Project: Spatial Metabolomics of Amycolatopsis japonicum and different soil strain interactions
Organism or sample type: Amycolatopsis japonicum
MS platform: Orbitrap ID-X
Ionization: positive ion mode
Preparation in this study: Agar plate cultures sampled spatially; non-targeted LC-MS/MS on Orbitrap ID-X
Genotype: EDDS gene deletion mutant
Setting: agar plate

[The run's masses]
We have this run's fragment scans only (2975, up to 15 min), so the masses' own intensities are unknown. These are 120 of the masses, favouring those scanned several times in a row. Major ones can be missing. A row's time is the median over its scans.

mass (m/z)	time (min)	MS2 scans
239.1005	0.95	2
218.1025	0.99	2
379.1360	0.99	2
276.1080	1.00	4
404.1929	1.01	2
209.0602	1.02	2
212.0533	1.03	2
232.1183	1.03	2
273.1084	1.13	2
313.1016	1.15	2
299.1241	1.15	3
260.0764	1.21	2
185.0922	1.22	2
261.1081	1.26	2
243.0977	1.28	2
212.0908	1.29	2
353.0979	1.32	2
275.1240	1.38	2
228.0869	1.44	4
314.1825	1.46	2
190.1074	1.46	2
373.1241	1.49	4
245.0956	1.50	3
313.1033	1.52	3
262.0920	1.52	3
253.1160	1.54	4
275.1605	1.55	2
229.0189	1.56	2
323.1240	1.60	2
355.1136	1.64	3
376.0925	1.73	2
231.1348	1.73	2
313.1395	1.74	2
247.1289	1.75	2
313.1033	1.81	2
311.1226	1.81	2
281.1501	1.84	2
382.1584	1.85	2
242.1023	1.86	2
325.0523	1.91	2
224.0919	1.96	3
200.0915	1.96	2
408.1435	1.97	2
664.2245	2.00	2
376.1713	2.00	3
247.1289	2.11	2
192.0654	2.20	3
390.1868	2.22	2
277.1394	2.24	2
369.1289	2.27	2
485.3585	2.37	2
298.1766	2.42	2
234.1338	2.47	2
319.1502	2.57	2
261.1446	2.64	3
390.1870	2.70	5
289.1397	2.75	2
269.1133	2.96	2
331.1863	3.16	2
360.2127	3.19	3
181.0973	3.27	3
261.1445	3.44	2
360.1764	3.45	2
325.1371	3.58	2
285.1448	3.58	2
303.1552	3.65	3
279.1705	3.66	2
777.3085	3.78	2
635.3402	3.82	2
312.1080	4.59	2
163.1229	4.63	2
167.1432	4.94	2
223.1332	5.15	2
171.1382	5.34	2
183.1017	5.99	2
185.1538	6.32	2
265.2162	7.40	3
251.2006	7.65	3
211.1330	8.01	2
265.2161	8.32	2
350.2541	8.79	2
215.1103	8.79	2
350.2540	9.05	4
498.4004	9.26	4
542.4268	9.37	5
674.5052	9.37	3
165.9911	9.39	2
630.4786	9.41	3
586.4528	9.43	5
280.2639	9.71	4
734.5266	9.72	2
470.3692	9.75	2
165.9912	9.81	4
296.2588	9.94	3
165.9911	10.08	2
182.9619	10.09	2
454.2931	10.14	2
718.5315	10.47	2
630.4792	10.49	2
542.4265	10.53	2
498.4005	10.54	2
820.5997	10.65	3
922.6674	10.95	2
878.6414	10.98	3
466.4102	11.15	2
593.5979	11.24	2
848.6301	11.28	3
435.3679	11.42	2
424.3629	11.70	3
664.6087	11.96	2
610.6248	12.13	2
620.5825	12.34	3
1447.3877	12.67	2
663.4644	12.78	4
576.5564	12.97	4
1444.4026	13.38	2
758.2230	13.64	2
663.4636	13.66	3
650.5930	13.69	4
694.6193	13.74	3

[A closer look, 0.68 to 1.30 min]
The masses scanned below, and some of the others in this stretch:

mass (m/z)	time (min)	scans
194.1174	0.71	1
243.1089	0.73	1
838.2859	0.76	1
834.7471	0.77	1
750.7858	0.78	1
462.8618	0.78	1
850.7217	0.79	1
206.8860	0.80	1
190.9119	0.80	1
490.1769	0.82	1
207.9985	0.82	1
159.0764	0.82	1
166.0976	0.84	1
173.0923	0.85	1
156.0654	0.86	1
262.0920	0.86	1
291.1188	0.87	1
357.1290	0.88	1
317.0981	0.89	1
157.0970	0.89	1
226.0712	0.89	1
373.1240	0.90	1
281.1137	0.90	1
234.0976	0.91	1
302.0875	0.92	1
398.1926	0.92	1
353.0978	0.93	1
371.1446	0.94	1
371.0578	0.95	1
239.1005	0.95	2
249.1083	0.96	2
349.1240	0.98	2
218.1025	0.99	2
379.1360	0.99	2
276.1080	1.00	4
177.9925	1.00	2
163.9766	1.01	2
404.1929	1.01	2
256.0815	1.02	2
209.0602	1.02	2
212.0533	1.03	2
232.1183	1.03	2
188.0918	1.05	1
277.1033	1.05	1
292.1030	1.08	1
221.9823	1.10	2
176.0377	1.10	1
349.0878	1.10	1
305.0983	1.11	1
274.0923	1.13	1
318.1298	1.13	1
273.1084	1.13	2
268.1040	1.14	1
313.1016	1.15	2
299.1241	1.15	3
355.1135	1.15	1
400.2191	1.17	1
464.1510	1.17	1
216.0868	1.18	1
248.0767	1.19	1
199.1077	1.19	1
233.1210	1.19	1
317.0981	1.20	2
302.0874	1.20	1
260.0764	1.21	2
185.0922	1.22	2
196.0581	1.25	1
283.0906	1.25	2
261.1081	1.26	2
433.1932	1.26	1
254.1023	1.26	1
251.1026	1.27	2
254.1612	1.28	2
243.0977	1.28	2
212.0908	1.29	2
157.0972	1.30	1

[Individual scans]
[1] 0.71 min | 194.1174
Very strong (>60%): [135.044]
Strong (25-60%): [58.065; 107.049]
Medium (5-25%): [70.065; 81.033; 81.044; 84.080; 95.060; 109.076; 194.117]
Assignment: Tentatively (4-carboxyphenyl)methyl-trimethylazanium, C[N+](C)(C)Cc1ccc(C(=O)O)cc1 (C11H16NO2, [M]+).
Possible structures for C11H16NO2 [M]+ (probability):
  0.54 (4-carboxyphenyl)methyl-trimethylazanium, C[N+](C)(C)Cc1ccc(C(=O)O)cc1
  0.06 (3-carboxyphenyl)methyl-trimethylazanium, C[N+](C)(C)Cc1cccc(C(=O)O)c1
  0.40 something else
Peak formulas, by exact mass:
  194.117 = C11H16NO2+ (precursor)
  135.044 = C8H7O2+
  107.049 = C7H7O+
  84.080 = C5H10N+
  81.033 = C5H5O+
  70.065 = C4H8N+
  58.065 = C3H8N+

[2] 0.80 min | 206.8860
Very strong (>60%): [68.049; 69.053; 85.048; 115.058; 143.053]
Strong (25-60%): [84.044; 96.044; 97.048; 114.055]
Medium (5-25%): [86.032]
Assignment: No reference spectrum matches. No confident formula.

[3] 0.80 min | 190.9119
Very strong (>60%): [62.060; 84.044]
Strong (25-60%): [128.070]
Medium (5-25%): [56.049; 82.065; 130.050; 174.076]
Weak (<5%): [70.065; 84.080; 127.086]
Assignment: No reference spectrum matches. No confident formula.

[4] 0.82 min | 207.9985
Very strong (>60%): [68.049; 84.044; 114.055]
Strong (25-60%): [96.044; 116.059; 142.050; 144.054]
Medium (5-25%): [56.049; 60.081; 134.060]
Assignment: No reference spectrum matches. No confident formula. By mass alone: 96.044 C5H6NO+, 84.044 C4H6NO+, 68.049 C4H6N+, 56.049 C3H6N+.

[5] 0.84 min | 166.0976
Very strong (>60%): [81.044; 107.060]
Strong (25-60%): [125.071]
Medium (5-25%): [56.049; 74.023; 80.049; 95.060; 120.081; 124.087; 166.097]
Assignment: Ion C8H12N3O+, likely [M+H]+ of C8H11N3O; structure open.
Peak formulas, by exact mass:
  166.097 = C8H12N3O+ (precursor)
  125.071 = C6H9N2O+
  124.087 = C6H10N3+
  107.060 = C6H7N2+
  95.060 = C5H7N2+
  81.044 = C4H5N2+
  80.049 = C5H6N+
  56.049 = C3H6N+

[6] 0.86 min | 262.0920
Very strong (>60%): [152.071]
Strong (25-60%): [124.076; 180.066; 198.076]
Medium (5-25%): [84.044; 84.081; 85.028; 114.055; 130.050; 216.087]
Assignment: Ion C10H16NO7+, likely [M+H]+ of C10H15NO7; structure open. Likely class: Carboxylic acids and derivatives.
Possible structures for C10H15NO7 [M+H]+ (probability):
  0.19 O=C(O)CCC(C(=O)O)N1CC(O)CC1C(=O)O
  0.03 O=C(O)CCC(=O)CNC(CCC(=O)O)C(=O)O (in silico)
  0.78 something else
Peak formulas, by exact mass:
  216.087 = C9H14NO5+
  198.076 = C9H12NO4+
  180.066 = C9H10NO3+
  152.071 = C8H10NO2+
  130.050 = C5H8NO3+
  124.076 = C7H10NO+
  114.055 = C5H8NO2+
  85.028 = C4H5O2+
  84.081 = C5H10N+
  84.044 = C4H6NO+

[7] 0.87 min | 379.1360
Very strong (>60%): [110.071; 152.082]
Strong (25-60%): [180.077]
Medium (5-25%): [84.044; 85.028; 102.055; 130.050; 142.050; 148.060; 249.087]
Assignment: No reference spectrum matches. Candidate ion formulas, none certain: C15H19N6O6+ 0.55. Top candidate: [M+H]+ of C15H18N6O6. Under C15H19N6O6+: peaks explained: 180.077 C8H10N3O2+, 152.082 C7H10N3O+, 148.060 C5H10NO4+, 142.050 C6H8NO3+, 130.050 C5H8NO3+, 110.071 C5H8N3+, 102.055 C4H8NO2+, 85.028 C4H5O2+, 84.044 C4H6NO+.

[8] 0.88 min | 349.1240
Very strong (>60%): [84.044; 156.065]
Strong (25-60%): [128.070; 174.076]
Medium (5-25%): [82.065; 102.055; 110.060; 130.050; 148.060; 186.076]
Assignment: Ion C13H21N2O9+, likely [M+H]+ of C13H20N2O9; structure open. Likely class: Carboxylic acids and derivatives.
Peak formulas, by exact mass:
  186.076 = C8H12NO4+
  174.076 = C7H12NO4+
  156.065 = C7H10NO3+
  148.060 = C5H10NO4+
  130.050 = C5H8NO3+
  128.070 = C6H10NO2+
  110.060 = C6H8NO+
  102.055 = C4H8NO2+
  84.044 = C4H6NO+
  82.065 = C5H8N+

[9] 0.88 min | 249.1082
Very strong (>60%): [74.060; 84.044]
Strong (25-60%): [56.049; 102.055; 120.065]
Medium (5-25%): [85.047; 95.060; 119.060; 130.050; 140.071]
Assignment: [M+H]+ of C9H16N2O6, probably gamma-glutamylthreonine, CC(O)C(NC(=O)CCC(N)C(=O)O)C(=O)O. Likely class: Carboxylic acids and derivatives.
Possible structures for C9H16N2O6 [M+H]+ (probability):
  0.74 gamma-glutamylthreonine, CC(O)C(NC(=O)CCC(N)C(=O)O)C(=O)O
  0.26 something else
Peak formulas, by exact mass:
  140.071 = C7H10NO2+
  130.050 = C5H8NO3+ from *C(=O)CCC(N)C(=O)O
  120.065 = C4H10NO3+ from *NC(C(=O)O)C(C)O
  119.060 = C7H7N2+
  102.055 = C4H8NO2+ from *CCC(N)C(=O)O
  95.060 = C5H7N2+
  84.044 = C4H6NO+
  74.060 = C3H8NO+
  56.049 = C3H6N+

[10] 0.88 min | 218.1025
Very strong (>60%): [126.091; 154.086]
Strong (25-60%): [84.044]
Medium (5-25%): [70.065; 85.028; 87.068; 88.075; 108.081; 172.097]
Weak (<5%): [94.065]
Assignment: Ion C9H16NO5+, likely [M+H]+ of C9H15NO5; structure open. Likely class: Carboxylic acids and derivatives.
Possible structures for C9H15NO5 [M+H]+ (probability):
  0.18 CC(=O)C(C)NC(CCC(=O)O)C(=O)O (in silico)
  0.82 something else
Peak formulas, by exact mass:
  172.097 = C8H14NO3+
  154.086 = C8H12NO2+
  126.091 = C7H12NO+
  108.081 = C7H10N+
  94.065 = C6H8N+
  88.075 = C4H10NO+
  85.028 = C4H5O2+
  84.044 = C4H6NO+
  70.065 = C4H8N+

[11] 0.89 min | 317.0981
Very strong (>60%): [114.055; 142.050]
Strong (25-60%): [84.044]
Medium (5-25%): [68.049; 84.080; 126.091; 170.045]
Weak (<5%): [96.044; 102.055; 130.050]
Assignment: Ion C12H17N2O8+, likely [M+H]+ of C12H16N2O8; structure open. Likely class: Carboxylic acids and derivatives.
Possible structures for C12H16N2O8 [M+H]+ (probability):
  0.16 O=C(O)CCC(NC(=O)CN1C(=O)CCC1C(=O)O)C(=O)O (in silico)
  0.04 O=C(O)CCC(NC(=O)C1CCC(=O)N1CC(=O)O)C(=O)O (in silico)
  0.80 something else
Peak formulas, by exact mass:
  170.045 = C7H8NO4+
  142.050 = C6H8NO3+
  126.091 = C7H12NO+
  114.055 = C5H8NO2+
  84.080 = C5H10N+
  84.044 = C4H6NO+
  68.049 = C4H6N+

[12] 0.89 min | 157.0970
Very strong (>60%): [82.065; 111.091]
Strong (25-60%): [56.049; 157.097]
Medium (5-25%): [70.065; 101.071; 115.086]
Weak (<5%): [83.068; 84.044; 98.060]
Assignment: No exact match. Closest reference: 5-hydroxyectoine, CC1=NC(C(=O)O)C(O)CN1 ([M+H]+ 159.0764), shifted by -1.9793 (+CH2 -O). 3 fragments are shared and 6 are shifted. Formula C7H12N2O2, [M+H]+. The scaffold is a hypothesis.
Peak formulas, by exact mass:
  157.097 = C7H13N2O2+ (precursor)
  115.086 = C5H11N2O+
  111.091 = C6H11N2+
  98.060 = C5H8NO+
  84.044 = C4H6NO+
  82.065 = C5H8N+
  70.065 = C4H8N+
  56.049 = C3H6N+

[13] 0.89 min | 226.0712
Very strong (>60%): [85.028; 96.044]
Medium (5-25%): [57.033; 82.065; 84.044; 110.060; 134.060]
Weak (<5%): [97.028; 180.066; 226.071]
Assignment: Comes out with scan 6, and the two masses fit one molecule, C10H15NO7, as [M+H]+ there and [M+H-2H2O]+ here. So this ion is probably C10H12NO5+.
Peak formulas, by exact mass:
  226.071 = C10H12NO5+ (precursor)
  180.066 = C9H10NO3+
  134.060 = C8H8NO+
  110.060 = C6H8NO+
  97.028 = C5H5O2+
  96.044 = C5H6NO+
  85.028 = C4H5O2+
  84.044 = C4H6NO+
  82.065 = C5H8N+
  57.033 = C3H5O+

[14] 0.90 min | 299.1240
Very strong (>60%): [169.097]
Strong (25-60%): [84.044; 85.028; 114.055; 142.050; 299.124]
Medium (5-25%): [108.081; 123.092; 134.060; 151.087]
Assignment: The ion is C13H19N2O6+. Likely class: Carboxylic acids and derivatives.
Peak formulas, by exact mass:
  299.124 = C13H19N2O6+ (precursor)
  169.097 = C8H13N2O2+
  151.087 = C8H11N2O+
  142.050 = C6H8NO3+
  134.060 = C8H8NO+
  123.092 = C7H11N2+
  114.055 = C5H8NO2+
  108.081 = C7H10N+
  85.028 = C4H5O2+
  84.044 = C4H6NO+

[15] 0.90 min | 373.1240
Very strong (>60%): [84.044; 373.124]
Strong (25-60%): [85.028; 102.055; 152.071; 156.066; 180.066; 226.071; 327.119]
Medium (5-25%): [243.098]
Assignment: Ion C15H21N2O9+, likely [M+H]+ of C15H20N2O9; structure open.
Peak formulas, by exact mass:
  373.124 = C15H21N2O9+ (precursor)
  327.119 = C14H19N2O7+
  243.098 = C10H15N2O5+
  226.071 = C10H12NO5+
  180.066 = C9H10NO3+
  156.066 = C7H10NO3+
  152.071 = C8H10NO2+
  102.055 = C4H8NO2+
  85.028 = C4H5O2+
  84.044 = C4H6NO+

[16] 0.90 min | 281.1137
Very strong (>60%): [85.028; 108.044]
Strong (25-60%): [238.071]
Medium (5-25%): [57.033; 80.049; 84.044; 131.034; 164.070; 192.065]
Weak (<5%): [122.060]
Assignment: Tentative composition C13H17N2O5+.
Peak formulas, by exact mass:
  238.071 = C11H12NO5+
  192.065 = C10H10NO3+
  164.070 = C9H10NO2+
  131.034 = C5H7O4+
  122.060 = C7H8NO+
  108.044 = C6H6NO+
  85.028 = C4H5O2+
  84.044 = C4H6NO+
  80.049 = C5H6N+
  57.033 = C3H5O+

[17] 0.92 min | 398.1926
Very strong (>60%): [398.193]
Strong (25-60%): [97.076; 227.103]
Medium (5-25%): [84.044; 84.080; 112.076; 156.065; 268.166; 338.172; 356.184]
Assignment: Tentative composition C18H28N3O7+.
Peak formulas, by exact mass:
  398.193 = C18H28N3O7+ (precursor)
  268.166 = C13H22N3O3+
  227.103 = C10H15N2O4+
  156.065 = C7H10NO3+
  112.076 = C6H10NO+
  97.076 = C5H9N2+
  84.080 = C5H10N+
  84.044 = C4H6NO+

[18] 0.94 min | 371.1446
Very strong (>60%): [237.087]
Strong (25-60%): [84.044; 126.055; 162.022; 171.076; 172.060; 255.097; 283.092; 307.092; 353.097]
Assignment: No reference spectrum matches. Candidate ion formulas, none certain: C16H23N2O8+ 0.44. By mass alone: 172.060 C7H10NO4+, 171.076 C7H11N2O3+, 126.055 C6H8NO2+, 84.044 C4H6NO+.

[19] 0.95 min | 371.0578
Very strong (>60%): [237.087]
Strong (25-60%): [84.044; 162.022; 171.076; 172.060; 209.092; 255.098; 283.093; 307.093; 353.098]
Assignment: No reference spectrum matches. No confident formula. By mass alone: 84.044 C4H6NO+.

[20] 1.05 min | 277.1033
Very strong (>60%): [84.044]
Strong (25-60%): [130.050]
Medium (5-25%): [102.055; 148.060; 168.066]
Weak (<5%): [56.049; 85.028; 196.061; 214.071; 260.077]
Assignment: C10H16N2O7, seen as [M+H]+. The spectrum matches .gamma.-Glutamyl-L-glutamic Acid, NC(CCC(=O)NC(CCC(=O)O)C(=O)O)C(=O)O (MSI level 2). Class: Organic acids and derivatives > Carboxylic acids and derivatives.
Peak formulas, by exact mass:
  260.077 = C10H14NO7+
  214.071 = C9H12NO5+
  196.061 = C9H10NO4+
  168.066 = C8H10NO3+
  148.060 = C5H10NO4+ from *NC(CCC(=O)O)C(=O)O
  130.050 = C5H8NO3+ from *C(=O)CCC(N)C(=O)O
  102.055 = C4H8NO2+ from *CCC(N)C(=O)O
  85.028 = C4H5O2+
  84.044 = C4H6NO+
  56.049 = C3H6N+

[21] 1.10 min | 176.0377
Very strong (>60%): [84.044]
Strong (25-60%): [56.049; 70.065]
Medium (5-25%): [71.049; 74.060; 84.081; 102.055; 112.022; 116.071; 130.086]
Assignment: The ion is C6H10NO3S+.
Peak formulas, by exact mass:
  116.071 = C5H10NO2+
  112.022 = C5H6NS+
  102.055 = C4H8NO2+
  84.081 = C5H10N+
  84.044 = C4H6NO+
  74.060 = C3H8NO+
  71.049 = C4H7O+
  70.065 = C4H8N+
  56.049 = C3H6N+

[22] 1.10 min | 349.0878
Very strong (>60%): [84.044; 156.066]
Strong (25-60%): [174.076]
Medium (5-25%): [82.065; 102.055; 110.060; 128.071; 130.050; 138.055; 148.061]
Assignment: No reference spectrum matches. Candidate ion formulas, none certain: C12H17N2O10+ 0.85. Top candidate: [M+H]+ of C12H16N2O10. Under C12H17N2O10+: fragment formulas: 174.076 C7H12NO4+, 156.066 C7H10NO3+, 148.061 C5H10NO4+, 138.055 C7H8NO2+, 130.050 C5H8NO3+, 128.071 C6H10NO2+, 110.060 C6H8NO+, 102.055 C4H8NO2+, 84.044 C4H6NO+, 82.065 C5H8N+.

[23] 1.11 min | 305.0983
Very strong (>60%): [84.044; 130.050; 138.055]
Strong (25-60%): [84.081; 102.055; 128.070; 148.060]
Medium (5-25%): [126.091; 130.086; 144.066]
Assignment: Ion C11H17N2O8+, likely [M+H]+ of C11H16N2O8; structure open.
Peak formulas, by exact mass:
  148.060 = C5H10NO4+
  144.066 = C6H10NO3+
  138.055 = C7H8NO2+
  130.086 = C6H12NO2+
  130.050 = C5H8NO3+
  128.070 = C6H10NO2+
  126.091 = C7H12NO+
  102.055 = C4H8NO2+
  84.081 = C5H10N+
  84.044 = C4H6NO+

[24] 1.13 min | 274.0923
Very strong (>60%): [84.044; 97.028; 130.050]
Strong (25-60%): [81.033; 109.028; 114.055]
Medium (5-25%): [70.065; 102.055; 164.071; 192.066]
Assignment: The ion is C11H16NO7+. Likely class: Carboxylic acids and derivatives.
Possible structures for C11H17NO8 [M+H-H2O]+ (probability):
  0.08 O=C(O)C1CCC(=O)N1CC1(O)OCC(O)C(O)C1O
  0.04 N-Fructosyl pyroglutamate, O=C(O)C1CCC(=O)N1CC1(O)OC(CO)C(O)C1O
  0.88 something else
Peak formulas, by exact mass:
  192.066 = C10H10NO3+
  164.071 = C9H10NO2+
  130.050 = C5H8NO3+
  114.055 = C5H8NO2+
  109.028 = C6H5O2+
  102.055 = C4H8NO2+
  97.028 = C5H5O2+
  84.044 = C4H6NO+
  81.033 = C5H5O+
  70.065 = C4H8N+

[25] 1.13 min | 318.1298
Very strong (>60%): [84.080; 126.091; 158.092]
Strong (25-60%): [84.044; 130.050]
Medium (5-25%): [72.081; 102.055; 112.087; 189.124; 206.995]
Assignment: Tentative composition C12H20N3O7+. Likely class: Carboxylic acids and derivatives.
Peak formulas, by exact mass:
  189.124 = C8H17N2O3+
  158.092 = C6H12N3O2+
  130.050 = C5H8NO3+
  126.091 = C7H12NO+
  112.087 = C5H10N3+
  102.055 = C4H8NO2+
  84.080 = C5H10N+
  84.044 = C4H6NO+
  72.081 = C4H10N+

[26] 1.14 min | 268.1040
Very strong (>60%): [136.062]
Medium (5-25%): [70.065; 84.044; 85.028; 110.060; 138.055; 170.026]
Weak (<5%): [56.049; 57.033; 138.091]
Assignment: [M+H]+ of C10H13N5O4, probably Adenosine, Nc1ncnc2c1ncn2C1OC(CO)C(O)C1O.
Possible structures for C10H13N5O4 [M+H]+ (probability):
  0.73 Adenosine, Nc1ncnc2c1ncn2C1OC(CO)C(O)C1O
  0.27 something else
Peak formulas, by exact mass:
  138.055 = C7H8NO2+
  136.062 = C5H6N5+ protonated adenine
  110.060 = C6H8NO+
  85.028 = C4H5O2+
  84.044 = C4H6NO+
  70.065 = C4H8N+
  57.033 = C3H5O+
  56.049 = C3H6N+

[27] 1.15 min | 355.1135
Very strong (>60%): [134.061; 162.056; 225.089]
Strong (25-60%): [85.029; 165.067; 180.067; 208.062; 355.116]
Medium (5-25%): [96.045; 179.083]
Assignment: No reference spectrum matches. No confident formula. By mass alone: 96.045 C5H6NO+, 85.029 C4H5O2+.

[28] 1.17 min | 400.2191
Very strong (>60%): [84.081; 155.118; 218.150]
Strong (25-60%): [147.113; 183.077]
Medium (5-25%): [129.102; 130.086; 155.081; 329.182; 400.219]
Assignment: Ion C17H30N5O6+, likely [M+H]+ of C17H29N5O6; structure open.
Peak formulas, by exact mass:
  400.219 = C17H30N5O6+ (precursor)
  329.182 = C14H25N4O5+
  218.150 = C9H20N3O3+
  183.077 = C8H11N2O3+
  155.118 = C8H15N2O+
  155.081 = C7H11N2O2+
  147.113 = C6H15N2O2+
  130.086 = C6H12NO2+
  129.102 = C6H13N2O+
  84.081 = C5H10N+

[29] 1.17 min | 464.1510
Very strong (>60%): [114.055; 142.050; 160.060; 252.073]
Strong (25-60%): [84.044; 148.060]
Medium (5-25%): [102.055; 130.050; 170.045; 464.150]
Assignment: Tentative composition C17H26N3O12+.
Peak formulas, by exact mass:
  464.150 = C17H26N3O12+ (precursor)
  252.073 = C11H12N2O5+•
  170.045 = C7H8NO4+
  160.060 = C6H10NO4+
  148.060 = C5H10NO4+
  142.050 = C6H8NO3+
  130.050 = C5H8NO3+
  114.055 = C5H8NO2+
  102.055 = C4H8NO2+
  84.044 = C4H6NO+

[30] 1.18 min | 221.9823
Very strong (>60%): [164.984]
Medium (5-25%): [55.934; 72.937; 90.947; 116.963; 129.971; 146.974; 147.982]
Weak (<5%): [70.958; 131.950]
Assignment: Likely inorganic or metal-containing ion.

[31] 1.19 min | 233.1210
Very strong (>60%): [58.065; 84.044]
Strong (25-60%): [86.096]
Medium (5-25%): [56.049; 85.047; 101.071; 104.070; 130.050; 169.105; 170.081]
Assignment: Ion C10H18NO5+, likely [M+H]+ of C10H17NO5; structure open. Likely class: Carboxylic acids and derivatives. The selected precursor is its M+1 isotope peak.

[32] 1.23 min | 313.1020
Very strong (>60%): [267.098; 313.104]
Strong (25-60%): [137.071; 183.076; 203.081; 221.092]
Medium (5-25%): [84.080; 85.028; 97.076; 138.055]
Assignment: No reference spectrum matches. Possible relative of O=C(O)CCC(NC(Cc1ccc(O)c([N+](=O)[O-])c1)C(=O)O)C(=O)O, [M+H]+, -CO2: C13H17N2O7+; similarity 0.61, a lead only. Candidate ion formulas, none certain: C13H17N2O7+ 0.77. Top candidate: [M+H]+ of C13H16N2O7. Under C13H17N2O7+: fragment formulas: 267.098 C12H15N2O5+, 221.092 C11H13N2O3+, 203.081 C11H11N2O2+, 183.076 C8H11N2O3+, 138.055 C7H8NO2+, 137.071 C7H9N2O+, 97.076 C5H9N2+, 85.028 C4H5O2+, 84.080 C5H10N+. Neutral losses: C6H8O6 to 137.071.

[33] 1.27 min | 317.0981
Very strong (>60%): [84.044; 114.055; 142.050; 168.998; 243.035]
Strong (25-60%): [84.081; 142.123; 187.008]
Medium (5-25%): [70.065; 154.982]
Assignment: Ion C12H17N2O8+, likely [M+H]+ of C12H16N2O8; structure open. Likely class: Carboxylic acids and derivatives.
Possible structures for C12H16N2O8 [M+H]+ (probability):
  0.16 O=C(O)CCC(NC(=O)CN1C(=O)CCC1C(=O)O)C(=O)O (in silico)
  0.04 O=C(O)CCC(NC(=O)C1CCC(=O)N1CC(=O)O)C(=O)O (in silico)
  0.80 something else
Peak formulas, by exact mass:
  142.050 = C6H8NO3+
  114.055 = C5H8NO2+
  84.081 = C5H10N+
  84.044 = C4H6NO+
  70.065 = C4H8N+

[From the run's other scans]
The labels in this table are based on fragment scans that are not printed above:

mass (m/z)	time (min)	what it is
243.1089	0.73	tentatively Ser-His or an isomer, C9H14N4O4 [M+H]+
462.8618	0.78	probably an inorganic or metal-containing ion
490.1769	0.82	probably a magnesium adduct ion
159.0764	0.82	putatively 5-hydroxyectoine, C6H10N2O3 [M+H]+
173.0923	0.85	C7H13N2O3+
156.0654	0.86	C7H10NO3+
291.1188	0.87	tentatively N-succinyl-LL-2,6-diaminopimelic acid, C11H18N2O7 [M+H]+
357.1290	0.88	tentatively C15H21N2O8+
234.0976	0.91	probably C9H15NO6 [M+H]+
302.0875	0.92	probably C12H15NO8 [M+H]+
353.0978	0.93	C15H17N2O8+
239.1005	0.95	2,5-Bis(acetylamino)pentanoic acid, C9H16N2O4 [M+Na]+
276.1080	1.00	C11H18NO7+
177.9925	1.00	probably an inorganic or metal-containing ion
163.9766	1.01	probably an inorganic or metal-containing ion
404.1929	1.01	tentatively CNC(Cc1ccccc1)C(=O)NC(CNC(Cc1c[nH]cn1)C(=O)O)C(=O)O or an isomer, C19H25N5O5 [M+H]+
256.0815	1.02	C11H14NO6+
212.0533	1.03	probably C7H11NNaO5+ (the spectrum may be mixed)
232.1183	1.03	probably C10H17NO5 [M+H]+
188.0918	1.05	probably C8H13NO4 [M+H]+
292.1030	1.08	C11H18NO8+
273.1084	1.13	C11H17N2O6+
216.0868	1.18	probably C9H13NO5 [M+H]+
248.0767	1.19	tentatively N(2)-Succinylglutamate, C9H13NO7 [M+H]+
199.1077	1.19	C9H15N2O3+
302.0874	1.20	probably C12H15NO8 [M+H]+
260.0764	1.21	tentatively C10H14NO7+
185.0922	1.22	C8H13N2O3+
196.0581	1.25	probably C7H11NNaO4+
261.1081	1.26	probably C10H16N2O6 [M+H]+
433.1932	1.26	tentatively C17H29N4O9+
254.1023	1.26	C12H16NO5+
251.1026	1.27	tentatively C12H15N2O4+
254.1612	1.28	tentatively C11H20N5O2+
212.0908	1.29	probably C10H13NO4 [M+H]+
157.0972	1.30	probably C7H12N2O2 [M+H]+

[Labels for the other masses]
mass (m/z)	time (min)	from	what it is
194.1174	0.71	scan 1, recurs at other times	tentatively (4-carboxyphenyl)methyl-trimethylazanium, C11H16NO2 [M]+, usually a lab contaminant (perhaps background, or a peak's tail)
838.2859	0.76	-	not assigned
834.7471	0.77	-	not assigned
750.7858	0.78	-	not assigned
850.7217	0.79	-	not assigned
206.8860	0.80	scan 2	not assigned
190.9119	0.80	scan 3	not assigned
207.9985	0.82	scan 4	not assigned
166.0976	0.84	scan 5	probably C8H11N3O [M+H]+
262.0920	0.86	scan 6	probably C10H15NO7 [M+H]+
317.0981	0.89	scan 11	probably C12H16N2O8 [M+H]+
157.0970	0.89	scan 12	probably C7H12N2O2 [M+H]+
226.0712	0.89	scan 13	C10H12NO5+
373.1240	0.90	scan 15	probably C15H20N2O9 [M+H]+
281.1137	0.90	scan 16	tentatively C13H17N2O5+
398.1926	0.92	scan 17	tentatively C18H28N3O7+
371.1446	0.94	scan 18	not assigned
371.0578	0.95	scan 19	not assigned
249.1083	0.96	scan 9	likely gamma-glutamylthreonine, C9H16N2O6 [M+H]+
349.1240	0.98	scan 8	probably C13H20N2O9 [M+H]+
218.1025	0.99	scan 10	probably C9H15NO5 [M+H]+
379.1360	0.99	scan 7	not assigned
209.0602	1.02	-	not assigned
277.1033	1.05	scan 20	putatively .gamma.-Glutamyl-L-glutamic Acid, C10H16N2O7 [M+H]+
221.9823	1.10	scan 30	probably an inorganic or metal-containing ion
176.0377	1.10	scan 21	C6H10NO3S+
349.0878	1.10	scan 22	not assigned
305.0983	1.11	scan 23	probably C11H16N2O8 [M+H]+
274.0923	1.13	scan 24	C11H16NO7+
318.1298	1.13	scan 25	tentatively C12H20N3O7+
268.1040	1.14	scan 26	likely Adenosine, C10H13N5O4 [M+H]+
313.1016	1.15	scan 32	not assigned
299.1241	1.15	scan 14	C13H19N2O6+
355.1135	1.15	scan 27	not assigned
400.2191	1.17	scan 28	probably C17H29N5O6 [M+H]+
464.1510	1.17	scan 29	tentatively C17H26N3O12+
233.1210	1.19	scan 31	perhaps an isotope peak of C10H18NO5+
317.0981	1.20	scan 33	probably C12H16N2O8 [M+H]+
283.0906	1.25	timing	probably [M+Na]+ of the molecule that gives 261.1081 (C10H16N2O6)
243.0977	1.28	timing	probably [M+H-H2O]+ of the molecule that gives 261.1081 (C10H16N2O6)

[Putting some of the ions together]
- At 1.26 min, 3 masses probably come from one molecule, C10H16N2O6: 261.1081 [M+H]+, 283.0906 [M+Na]+ and 243.0977 [M+H-H2O]+.